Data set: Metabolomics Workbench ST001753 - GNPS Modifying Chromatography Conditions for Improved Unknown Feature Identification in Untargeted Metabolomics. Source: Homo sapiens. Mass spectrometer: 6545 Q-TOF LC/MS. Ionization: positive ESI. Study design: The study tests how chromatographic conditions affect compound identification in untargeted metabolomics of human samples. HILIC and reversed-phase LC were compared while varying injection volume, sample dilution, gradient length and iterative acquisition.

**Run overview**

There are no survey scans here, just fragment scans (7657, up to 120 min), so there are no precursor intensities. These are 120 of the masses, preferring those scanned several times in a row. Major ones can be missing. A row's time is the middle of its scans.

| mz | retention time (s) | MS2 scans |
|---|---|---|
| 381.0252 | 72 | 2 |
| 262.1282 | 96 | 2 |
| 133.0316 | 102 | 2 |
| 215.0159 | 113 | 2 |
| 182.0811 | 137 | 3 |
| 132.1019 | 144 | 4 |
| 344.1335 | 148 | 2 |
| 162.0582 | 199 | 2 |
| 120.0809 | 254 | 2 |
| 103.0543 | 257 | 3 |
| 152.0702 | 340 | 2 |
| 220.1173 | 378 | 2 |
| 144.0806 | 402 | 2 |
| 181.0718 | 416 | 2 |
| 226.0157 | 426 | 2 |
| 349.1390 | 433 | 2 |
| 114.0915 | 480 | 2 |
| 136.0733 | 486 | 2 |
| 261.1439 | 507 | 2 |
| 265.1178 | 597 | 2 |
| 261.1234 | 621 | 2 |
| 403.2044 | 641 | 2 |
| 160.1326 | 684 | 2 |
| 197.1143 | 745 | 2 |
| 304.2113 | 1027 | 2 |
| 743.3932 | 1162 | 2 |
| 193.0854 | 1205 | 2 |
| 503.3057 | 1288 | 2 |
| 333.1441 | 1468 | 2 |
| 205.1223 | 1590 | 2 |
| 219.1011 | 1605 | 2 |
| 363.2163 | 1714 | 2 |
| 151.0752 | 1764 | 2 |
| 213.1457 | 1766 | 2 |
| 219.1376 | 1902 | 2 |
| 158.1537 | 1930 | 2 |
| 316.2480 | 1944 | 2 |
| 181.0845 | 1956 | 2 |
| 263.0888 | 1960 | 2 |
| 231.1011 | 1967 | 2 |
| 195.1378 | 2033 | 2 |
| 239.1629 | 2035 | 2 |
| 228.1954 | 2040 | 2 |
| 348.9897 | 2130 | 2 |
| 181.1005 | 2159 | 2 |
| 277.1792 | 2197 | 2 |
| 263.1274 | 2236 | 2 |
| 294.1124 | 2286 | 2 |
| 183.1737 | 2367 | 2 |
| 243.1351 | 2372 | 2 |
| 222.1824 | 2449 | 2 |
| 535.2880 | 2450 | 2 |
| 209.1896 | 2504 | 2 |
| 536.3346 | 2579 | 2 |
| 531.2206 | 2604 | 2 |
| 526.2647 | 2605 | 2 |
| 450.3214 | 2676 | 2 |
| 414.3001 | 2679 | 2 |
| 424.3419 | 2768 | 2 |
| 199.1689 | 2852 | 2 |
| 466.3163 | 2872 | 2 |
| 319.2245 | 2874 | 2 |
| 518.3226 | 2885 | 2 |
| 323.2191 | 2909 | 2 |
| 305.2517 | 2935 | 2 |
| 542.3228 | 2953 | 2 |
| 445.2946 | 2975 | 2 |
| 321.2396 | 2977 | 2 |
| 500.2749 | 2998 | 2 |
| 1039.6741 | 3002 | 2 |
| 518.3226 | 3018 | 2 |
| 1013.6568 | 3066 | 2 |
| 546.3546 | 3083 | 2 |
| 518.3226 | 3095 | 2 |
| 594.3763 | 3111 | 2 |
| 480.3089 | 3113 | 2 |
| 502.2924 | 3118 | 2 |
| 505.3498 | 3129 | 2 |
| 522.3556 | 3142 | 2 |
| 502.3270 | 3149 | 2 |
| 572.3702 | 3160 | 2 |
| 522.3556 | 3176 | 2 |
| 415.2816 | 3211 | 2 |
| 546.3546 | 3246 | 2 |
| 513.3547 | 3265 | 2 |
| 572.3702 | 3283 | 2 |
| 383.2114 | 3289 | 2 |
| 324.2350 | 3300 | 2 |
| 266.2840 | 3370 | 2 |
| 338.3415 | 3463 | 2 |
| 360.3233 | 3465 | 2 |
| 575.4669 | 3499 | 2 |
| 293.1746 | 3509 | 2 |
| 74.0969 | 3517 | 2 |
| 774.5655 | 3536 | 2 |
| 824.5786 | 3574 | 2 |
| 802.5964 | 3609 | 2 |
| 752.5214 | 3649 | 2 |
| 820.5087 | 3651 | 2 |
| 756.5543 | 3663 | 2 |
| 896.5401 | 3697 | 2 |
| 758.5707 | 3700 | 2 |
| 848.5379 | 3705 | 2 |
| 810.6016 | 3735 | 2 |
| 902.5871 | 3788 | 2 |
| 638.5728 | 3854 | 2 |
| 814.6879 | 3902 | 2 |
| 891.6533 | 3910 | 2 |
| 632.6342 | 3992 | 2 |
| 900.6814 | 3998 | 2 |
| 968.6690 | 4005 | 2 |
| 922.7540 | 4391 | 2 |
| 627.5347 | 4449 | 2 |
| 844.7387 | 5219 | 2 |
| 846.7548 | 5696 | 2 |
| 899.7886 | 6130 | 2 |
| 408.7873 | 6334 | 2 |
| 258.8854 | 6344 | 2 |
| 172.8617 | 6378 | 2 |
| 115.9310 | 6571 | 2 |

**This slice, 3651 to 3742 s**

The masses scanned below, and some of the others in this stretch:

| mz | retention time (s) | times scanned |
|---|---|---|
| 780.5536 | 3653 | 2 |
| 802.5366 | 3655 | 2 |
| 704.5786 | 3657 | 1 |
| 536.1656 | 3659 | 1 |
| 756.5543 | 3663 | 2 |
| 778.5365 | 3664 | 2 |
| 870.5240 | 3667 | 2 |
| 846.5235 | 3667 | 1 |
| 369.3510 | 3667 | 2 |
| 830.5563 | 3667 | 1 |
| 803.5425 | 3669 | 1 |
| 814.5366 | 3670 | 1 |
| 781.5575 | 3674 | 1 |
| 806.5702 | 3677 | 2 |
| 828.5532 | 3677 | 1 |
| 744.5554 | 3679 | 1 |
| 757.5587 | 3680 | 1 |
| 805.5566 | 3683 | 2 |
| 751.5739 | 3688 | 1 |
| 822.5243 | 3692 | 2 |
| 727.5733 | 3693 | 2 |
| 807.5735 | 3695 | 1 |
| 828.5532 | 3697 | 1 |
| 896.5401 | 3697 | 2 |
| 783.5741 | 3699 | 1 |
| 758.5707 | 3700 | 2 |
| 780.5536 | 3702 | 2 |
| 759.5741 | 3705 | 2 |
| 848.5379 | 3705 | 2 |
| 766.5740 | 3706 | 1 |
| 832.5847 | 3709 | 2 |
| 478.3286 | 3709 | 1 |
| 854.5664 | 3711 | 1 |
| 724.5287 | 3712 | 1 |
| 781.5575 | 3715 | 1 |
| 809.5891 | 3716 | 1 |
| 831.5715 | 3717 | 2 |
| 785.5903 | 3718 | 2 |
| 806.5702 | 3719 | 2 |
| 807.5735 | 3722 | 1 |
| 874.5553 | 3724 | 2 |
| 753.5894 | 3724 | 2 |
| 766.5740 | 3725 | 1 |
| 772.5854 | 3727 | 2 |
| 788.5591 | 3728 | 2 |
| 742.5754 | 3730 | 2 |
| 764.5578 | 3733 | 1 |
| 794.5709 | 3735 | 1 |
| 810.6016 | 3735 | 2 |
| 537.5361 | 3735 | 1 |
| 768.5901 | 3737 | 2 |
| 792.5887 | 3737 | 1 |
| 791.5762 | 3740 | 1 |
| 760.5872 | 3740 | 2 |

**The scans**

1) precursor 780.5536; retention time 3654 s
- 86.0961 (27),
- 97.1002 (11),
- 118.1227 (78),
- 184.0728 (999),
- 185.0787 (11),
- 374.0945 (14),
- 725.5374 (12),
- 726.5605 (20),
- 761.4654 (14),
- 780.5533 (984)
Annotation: phosphatidylcholine; PC 36:5; C44H78NO8P; [M+H]+.
Assigned peaks:
- 118.1227 C6H16NO+
- 184.0728 C5H15NO4P+
- 780.5533 precursor

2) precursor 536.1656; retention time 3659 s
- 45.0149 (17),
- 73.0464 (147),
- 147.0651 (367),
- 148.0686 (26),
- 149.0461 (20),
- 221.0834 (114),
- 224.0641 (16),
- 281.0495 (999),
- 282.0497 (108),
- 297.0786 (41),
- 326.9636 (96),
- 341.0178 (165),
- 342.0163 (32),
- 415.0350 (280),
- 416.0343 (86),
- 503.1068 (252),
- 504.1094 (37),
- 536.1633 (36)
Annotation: Reads as siloxane background ion. Estimated probability 0.95.

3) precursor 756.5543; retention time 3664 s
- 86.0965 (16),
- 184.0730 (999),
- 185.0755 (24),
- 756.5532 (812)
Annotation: C42H79NO8P+; most likely C42H78NO8P as [M+H]+. No structure assigned. Estimated probability 0.95. Class: Glycerophospholipids.
Assigned peaks:
- 184.0730 C5H15NO4P+
- 756.5532 precursor

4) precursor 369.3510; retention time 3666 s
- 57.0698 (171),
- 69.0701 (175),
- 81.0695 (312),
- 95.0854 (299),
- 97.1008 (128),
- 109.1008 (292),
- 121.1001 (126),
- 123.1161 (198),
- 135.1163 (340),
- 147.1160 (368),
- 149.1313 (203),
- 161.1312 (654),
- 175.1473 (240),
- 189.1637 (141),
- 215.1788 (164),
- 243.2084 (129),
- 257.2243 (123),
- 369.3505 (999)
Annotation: [M+H-2H2O]+ of C27H48O2; a weak lead is 5-beta-cholestan-3-beta,6-beta-diol, CC(C)CCCC(C)C1CCC2C3CC(O)C4CC(O)CCC4(C)C3CCC12C or something close to it. Estimated probability 0.67. Class: Steroids and steroid derivatives.
Assigned peaks:
- 57.0698 C4H9+
- 69.0701 C5H9+
- 81.0695 C6H9+
- 95.0854 C7H11+
- 97.1008 C7H13+
- 109.1008 C8H13+
- 121.1001 C9H13+
- 123.1161 C9H15+
- 135.1163 C10H15+
- 147.1160 C11H15+
- 149.1313 C11H17+
- 161.1312 C12H17+
- 175.1473 C13H19+
- 189.1637 C14H21+
- 215.1788 C16H23+
- 257.2243 C19H29+
- 369.3505 precursor

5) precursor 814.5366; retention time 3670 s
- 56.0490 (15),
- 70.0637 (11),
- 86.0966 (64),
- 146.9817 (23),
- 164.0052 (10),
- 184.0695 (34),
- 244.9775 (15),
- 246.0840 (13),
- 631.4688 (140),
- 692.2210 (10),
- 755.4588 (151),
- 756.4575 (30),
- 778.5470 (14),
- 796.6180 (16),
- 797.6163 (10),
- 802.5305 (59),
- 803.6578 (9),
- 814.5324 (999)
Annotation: C45H78NNaO8P+; most likely C45H78NO8P as [M+Na]+. No structure assigned. Estimated probability 0.76. Class: Glycerophospholipids.
Assigned peaks:
- 56.0490 C3H6N+
- 86.0966 C5H12N+
- 146.9817 C2H5NaO4P+
- 755.4588 C42H69NaO8P+
- 756.4575 C41H68NNaO8P+
- 814.5324 precursor

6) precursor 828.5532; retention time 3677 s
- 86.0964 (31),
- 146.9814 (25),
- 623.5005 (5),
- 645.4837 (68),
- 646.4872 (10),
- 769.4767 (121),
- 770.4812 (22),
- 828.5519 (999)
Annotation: C46H80NNaO8P+; most likely C46H80NO8P as [M+Na]+. No structure assigned. Estimated probability 0.88. Class: Glycerophospholipids.
Assigned peaks:
- 86.0964 C5H12N+
- 146.9814 C2H5NaO4P+
- 769.4767 C43H71NaO8P+
- 828.5519 precursor

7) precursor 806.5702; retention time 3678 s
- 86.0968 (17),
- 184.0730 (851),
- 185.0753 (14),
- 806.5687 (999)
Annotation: Appears at about the same time as scan 6, and together they fit one molecule, C46H80NO8P, as [M+Na]+ there and [M+H]+ here. Lipid PC 38:6 (C46H80NO8P, [M+H]+); chains and positions are not fixed. Estimated probability 0.94.
Assigned peaks:
- 184.0730 C5H15NO4P+
- 806.5687 precursor

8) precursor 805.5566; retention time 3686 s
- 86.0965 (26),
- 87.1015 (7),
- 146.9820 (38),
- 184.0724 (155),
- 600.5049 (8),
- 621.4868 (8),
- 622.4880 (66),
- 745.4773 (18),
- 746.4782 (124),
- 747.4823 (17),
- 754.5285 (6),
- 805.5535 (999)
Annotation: Ion formula probably C44H80NNaO8P+. What was isolated is the M+1 isotope of that ion. Estimated probability 0.81.

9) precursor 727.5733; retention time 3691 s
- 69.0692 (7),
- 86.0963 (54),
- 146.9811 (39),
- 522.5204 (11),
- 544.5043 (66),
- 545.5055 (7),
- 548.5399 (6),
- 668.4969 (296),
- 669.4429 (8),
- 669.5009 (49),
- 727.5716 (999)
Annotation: C39H81N2NaO6P+; most likely C39H81N2O6P as [M+Na]+. No structure assigned. Estimated probability 0.82.
Assigned peaks:
- 86.0963 C5H12N+
- 146.9811 C2H5NaO4P+
- 544.5043 C34H67NNaO2+
- 668.4969 C36H72NNaO6P+
- 727.5716 precursor

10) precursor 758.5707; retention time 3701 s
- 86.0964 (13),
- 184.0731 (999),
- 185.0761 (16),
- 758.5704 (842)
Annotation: Lipid PC 34:2 (C42H80NO8P, [M+H]+); chains and positions are not fixed. Estimated probability 0.99.
Assigned peaks:
- 184.0731 C5H15NO4P+
- 758.5704 precursor

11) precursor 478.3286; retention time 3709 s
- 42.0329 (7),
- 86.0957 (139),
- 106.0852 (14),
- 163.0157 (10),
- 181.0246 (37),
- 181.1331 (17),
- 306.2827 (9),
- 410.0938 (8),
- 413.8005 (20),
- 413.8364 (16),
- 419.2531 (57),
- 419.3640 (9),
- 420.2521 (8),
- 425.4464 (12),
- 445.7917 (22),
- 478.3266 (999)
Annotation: Likely the lipid LPC 16:0 (C24H50NO7P, [M+H-H2O]+). Estimated probability 0.82.
Assigned peaks:
- 42.0329 C2H4N+
- 86.0957 C5H12N+
- 106.0852 C4H12NO2+
- 163.0157 C5H8O4P+
- 419.2531 C21H40O6P+
- 420.2521 C20H39NO6P+
- 478.3266 precursor

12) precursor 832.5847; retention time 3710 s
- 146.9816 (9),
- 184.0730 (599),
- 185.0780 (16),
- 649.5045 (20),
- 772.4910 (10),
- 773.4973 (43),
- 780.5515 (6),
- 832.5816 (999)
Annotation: PC 40:7, C48H82NO8P, [M+H]+; phosphatidylcholine by its class-specific fragments.
Assigned peaks:
- 184.0730 C5H15NO4P+
- 832.5816 precursor

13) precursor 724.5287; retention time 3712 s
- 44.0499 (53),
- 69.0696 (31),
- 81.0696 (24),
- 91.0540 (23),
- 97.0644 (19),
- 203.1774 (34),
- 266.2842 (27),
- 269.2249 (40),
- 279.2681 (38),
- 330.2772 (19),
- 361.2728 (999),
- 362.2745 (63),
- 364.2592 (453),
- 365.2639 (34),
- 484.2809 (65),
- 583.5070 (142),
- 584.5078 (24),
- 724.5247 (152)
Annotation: C41H75NO7P+; most likely C41H74NO7P as [M+H]+. No structure assigned. Estimated probability 0.98. Class: Glycerophospholipids.
Assigned peaks:
- 44.0499 C2H6N+
- 269.2249 C20H29+
- 361.2728 C23H37O3+
- 364.2592 C18H39NO4P+
- 484.2809 C25H43NO6P+
- 583.5070 C39H67O3+
- 724.5247 precursor

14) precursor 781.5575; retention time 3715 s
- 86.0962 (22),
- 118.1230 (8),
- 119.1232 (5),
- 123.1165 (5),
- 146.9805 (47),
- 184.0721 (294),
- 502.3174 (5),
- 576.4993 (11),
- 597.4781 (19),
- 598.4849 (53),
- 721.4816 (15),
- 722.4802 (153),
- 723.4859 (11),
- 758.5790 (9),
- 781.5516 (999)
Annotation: Losses from the precursor: C3H9N to 722.4802. Low-mass fragments fit 86.0962 C5H12N+.

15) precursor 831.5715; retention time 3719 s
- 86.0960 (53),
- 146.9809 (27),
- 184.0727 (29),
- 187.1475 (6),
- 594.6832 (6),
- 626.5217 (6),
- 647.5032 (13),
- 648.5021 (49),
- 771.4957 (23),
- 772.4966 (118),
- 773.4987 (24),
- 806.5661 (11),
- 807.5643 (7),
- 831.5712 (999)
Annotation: Losses from the precursor: C3H9N to 772.4966. Low-mass fragments fit 86.0960 C5H12N+.

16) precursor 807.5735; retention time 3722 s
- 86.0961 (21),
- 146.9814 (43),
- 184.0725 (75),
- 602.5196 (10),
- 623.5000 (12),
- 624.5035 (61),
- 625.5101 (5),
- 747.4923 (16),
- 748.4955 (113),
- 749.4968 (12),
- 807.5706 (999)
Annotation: Tentatively the lipid PC 36:3 (C44H82NO8P, [M+Na]+). What was isolated is the M+1 isotope of that ion. Estimated probability 0.59.

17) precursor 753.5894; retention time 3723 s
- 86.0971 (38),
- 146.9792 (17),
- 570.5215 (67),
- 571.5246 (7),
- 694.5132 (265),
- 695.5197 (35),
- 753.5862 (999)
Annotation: Lipid SM 36:1;O2 (C41H83N2O6P, [M+Na]+); chains and positions are not fixed. Estimated probability 0.96.
Assigned peaks:
- 86.0971 C5H12N+
- 694.5132 C38H74NNaO6P+
- 753.5862 precursor

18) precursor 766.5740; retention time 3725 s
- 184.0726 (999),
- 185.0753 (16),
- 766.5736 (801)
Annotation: Ion formula probably C44H81NO7P+. This ion alone may not settle the call. Estimated probability 0.83.
Assigned peaks:
- 184.0726 C5H15NO4P+
- 766.5736 precursor

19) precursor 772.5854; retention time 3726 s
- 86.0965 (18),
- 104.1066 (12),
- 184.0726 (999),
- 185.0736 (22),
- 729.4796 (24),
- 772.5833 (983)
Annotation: Composition C43H83NO8P+; not identified further. Estimated probability 1.00. Class: Glycerophospholipids.
Assigned peaks:
- 184.0726 C5H15NO4P+
- 772.5833 precursor

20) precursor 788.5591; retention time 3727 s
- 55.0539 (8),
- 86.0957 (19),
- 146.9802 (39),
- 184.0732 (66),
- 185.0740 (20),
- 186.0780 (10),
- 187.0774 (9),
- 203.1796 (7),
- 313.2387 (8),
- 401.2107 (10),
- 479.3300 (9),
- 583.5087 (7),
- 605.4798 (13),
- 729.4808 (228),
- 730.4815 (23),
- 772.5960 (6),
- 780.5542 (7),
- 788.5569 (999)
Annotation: Likely the lipid PC O-36:5 (C44H80NO7P, [M+Na]+). Estimated probability 0.86.
Assigned peaks:
- 86.0957 C5H12N+
- 729.4808 C41H71NaO7P+
- 788.5569 precursor

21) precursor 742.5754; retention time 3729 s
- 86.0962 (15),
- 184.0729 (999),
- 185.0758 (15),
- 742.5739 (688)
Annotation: C42H81NO7P+; most likely C42H80NO7P as [M+H]+. No structure assigned. Estimated probability 0.82. Class: Glycerophospholipids.
Assigned peaks:
- 184.0729 C5H15NO4P+
- 742.5739 precursor

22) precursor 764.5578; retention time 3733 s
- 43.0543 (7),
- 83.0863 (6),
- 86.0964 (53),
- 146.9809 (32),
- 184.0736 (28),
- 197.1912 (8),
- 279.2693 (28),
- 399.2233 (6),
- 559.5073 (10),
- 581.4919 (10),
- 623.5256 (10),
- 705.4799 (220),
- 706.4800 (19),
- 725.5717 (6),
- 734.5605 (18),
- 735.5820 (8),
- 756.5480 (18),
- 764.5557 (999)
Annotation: Appears at about the same time as scan 21, and the two masses fit one molecule, C42H80NO7P, as [M+H]+ there and [M+Na]+ here. That would make the ion C42H80NNaO7P+.
Assigned peaks:
- 86.0964 C5H12N+
- 146.9809 C2H5NaO4P+
- 279.2693 C19H35O+
- 705.4799 C39H71NaO7P+
- 706.4800 C38H70NNaO7P+
- 764.5557 precursor

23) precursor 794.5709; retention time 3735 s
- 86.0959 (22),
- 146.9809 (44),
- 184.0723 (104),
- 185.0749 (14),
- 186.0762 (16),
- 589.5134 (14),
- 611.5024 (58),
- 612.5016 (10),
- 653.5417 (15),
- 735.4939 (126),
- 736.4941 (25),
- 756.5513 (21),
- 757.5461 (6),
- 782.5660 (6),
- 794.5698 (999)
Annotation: Ion formula probably C43H82NNaO8P+. Estimated probability 0.67.
Assigned peaks:
- 86.0959 C5H12N+
- 146.9809 C2H5NaO4P+
- 589.5134 C36H70NaO4+
- 735.4939 C40H73NaO8P+
- 794.5698 precursor

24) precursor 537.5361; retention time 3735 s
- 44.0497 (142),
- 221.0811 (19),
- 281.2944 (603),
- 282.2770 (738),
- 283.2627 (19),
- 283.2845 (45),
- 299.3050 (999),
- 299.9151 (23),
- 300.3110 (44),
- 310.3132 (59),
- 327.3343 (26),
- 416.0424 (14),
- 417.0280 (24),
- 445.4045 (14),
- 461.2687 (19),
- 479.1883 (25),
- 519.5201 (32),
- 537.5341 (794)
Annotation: [M+H]+ of C34H68N2O2; a weak lead is N-[2-(hexadecanoylamino)ethyl]hexadecanamide, CCCCCCCCCCCCCCCC(=O)NCCNC(=O)CCCCCCCCCCCCCCC or something close to it. Estimated probability 0.65. Class: Fatty Acyls.
Assigned peaks:
- 44.0497 C2H6N+
- 281.2944 C18H37N2+
- 282.2770 C18H36NO+
- 299.3050 C18H39N2O+
- 537.5341 precursor

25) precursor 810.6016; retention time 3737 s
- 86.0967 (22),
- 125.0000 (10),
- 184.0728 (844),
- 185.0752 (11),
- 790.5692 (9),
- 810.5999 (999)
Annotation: Lipid: PC 38:4 (C46H84NO8P, [M+H]+). Sum composition; the individual chains are not resolved.
Assigned peaks:
- 184.0728 C5H15NO4P+
- 810.5999 precursor

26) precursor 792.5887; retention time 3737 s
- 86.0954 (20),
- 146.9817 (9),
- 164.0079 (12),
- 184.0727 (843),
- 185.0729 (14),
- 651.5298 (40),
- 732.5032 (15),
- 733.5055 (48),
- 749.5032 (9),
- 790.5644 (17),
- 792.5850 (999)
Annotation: Lipid: PC O-38:6 (C46H82NO7P, [M+H]+).
Assigned peaks:
- 184.0727 C5H15NO4P+
- 792.5850 precursor

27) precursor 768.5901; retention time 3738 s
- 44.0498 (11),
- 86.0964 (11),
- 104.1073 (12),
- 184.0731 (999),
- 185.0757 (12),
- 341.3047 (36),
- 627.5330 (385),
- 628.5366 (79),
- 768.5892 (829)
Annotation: [M+H]+ of PC O-36:4, C44H82NO7P (rule-based lipid annotation).
Assigned peaks:
- 184.0731 C5H15NO4P+
- 627.5330 C41H71O4+
- 768.5892 precursor

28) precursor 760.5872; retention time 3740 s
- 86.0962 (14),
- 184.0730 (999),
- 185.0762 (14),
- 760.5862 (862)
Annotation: C42H83NO8P+; most likely C42H82NO8P as [M+H]+. No structure assigned. Estimated probability 0.87. Class: Glycerophospholipids.
Assigned peaks:
- 184.0730 C5H15NO4P+
- 760.5862 precursor

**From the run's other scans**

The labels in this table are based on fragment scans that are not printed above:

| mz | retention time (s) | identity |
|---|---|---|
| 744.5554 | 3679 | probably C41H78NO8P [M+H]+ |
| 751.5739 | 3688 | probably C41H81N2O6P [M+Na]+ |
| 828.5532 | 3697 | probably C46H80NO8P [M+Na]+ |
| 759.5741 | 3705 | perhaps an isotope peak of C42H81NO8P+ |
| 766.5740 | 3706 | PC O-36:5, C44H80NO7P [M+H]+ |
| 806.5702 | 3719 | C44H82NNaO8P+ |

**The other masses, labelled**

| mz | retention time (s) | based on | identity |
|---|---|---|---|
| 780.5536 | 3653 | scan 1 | PC 36:5, C44H78NO8P [M+H]+ |
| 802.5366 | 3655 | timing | probably [M+Na]+ of the molecule that gives 780.5536 (PC 36:5) |
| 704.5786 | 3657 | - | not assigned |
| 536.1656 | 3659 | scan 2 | probably a siloxane background ion |
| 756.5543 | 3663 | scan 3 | probably C42H78NO8P [M+H]+ |
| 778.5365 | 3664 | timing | probably [M+Na]+ of the molecule that gives 756.5543 (C42H78NO8P) |
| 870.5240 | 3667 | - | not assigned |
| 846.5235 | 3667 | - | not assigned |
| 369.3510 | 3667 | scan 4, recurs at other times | tentatively 5-beta-cholestan-3-beta,6-beta-diol or an isomer, C27H48O2 [M+H-2H2O]+ (perhaps background, or a peak's tail) |
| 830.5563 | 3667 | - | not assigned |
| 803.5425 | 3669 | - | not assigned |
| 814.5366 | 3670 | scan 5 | probably C45H78NO8P [M+Na]+ |
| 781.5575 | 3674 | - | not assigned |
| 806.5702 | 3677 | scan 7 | PC 38:6, C46H80NO8P [M+H]+ |
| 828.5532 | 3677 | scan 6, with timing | probably [M+Na]+ of the molecule that gives 806.5702 (PC 38:6) |
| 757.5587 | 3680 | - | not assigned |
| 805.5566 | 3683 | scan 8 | perhaps an isotope peak of C44H80NNaO8P+ |
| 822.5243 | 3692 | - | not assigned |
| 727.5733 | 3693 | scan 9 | probably C39H81N2O6P [M+Na]+ |
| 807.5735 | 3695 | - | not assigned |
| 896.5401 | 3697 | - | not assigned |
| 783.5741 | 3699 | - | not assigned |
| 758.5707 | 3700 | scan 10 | PC 34:2, C42H80NO8P [M+H]+ |
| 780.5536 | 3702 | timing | probably [M+Na]+ of the molecule that gives 758.5707 (PC 34:2) |
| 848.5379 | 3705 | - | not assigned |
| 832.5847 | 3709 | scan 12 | PC 40:7, C48H82NO8P [M+H]+ |
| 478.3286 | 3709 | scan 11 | likely LPC 16:0, C24H50NO7P [M+H-H2O]+ |
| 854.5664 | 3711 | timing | probably [M+Na]+ of the molecule that gives 832.5847 (PC 40:7) |
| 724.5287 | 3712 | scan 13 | probably C41H74NO7P [M+H]+ |
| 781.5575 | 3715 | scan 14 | not assigned |
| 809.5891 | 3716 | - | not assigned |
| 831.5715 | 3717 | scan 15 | not assigned |
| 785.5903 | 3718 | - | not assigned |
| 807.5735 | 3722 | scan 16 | perhaps an isotope peak of C44H82NNaO8P+ |
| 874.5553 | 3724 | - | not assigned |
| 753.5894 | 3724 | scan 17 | SM 36:1;O2, C41H83N2O6P [M+Na]+ |
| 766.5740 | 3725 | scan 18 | tentatively C44H81NO7P+ |
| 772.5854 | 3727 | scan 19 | C43H83NO8P+ |
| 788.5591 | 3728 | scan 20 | likely PC O-36:5, C44H80NO7P [M+Na]+ |
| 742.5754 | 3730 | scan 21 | probably C42H80NO7P [M+H]+ |
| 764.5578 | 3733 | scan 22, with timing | probably [M+Na]+ of the molecule that gives 742.5754 (C42H80NO7P) |
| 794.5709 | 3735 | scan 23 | tentatively C43H82NNaO8P+ |
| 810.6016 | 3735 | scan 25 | PC 38:4, C46H84NO8P [M+H]+ |
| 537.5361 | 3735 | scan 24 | tentatively N-[2-(hexadecanoylamino)ethyl]hexadecanamide or an isomer, C34H68N2O2 [M+H]+, usually a lab contaminant |
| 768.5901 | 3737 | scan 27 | PC O-36:4, C44H82NO7P [M+H]+ |
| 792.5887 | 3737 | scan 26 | PC O-38:6, C46H82NO7P [M+H]+ |
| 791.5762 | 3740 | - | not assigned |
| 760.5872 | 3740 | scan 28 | probably C42H82NO8P [M+H]+ |

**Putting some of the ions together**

- At 3653 s, 2 masses probably come from one molecule, PC 36:5 (C44H78NO8P): 780.5536 [M+H]+ and 802.5366 [M+Na]+.
- At 3663 s, 2 masses probably come from one molecule, C42H78NO8P: 756.5543 [M+H]+ and 778.5365 [M+Na]+.
- At 3677 s, 2 masses probably come from one molecule, PC 38:6 (C46H80NO8P): 806.5702 [M+H]+ and 828.5532 [M+Na]+.
- At 3700 s, 2 masses probably come from one molecule, PC 34:2 (C42H80NO8P): 758.5707 [M+H]+ and 780.5536 [M+Na]+.
- At 3709 s, 2 masses probably come from one molecule, PC 40:7 (C48H82NO8P): 832.5847 [M+H]+ and 854.5664 [M+Na]+.
- At 3730 s, 2 masses probably come from one molecule, C42H80NO7P: 742.5754 [M+H]+ and 764.5578 [M+Na]+.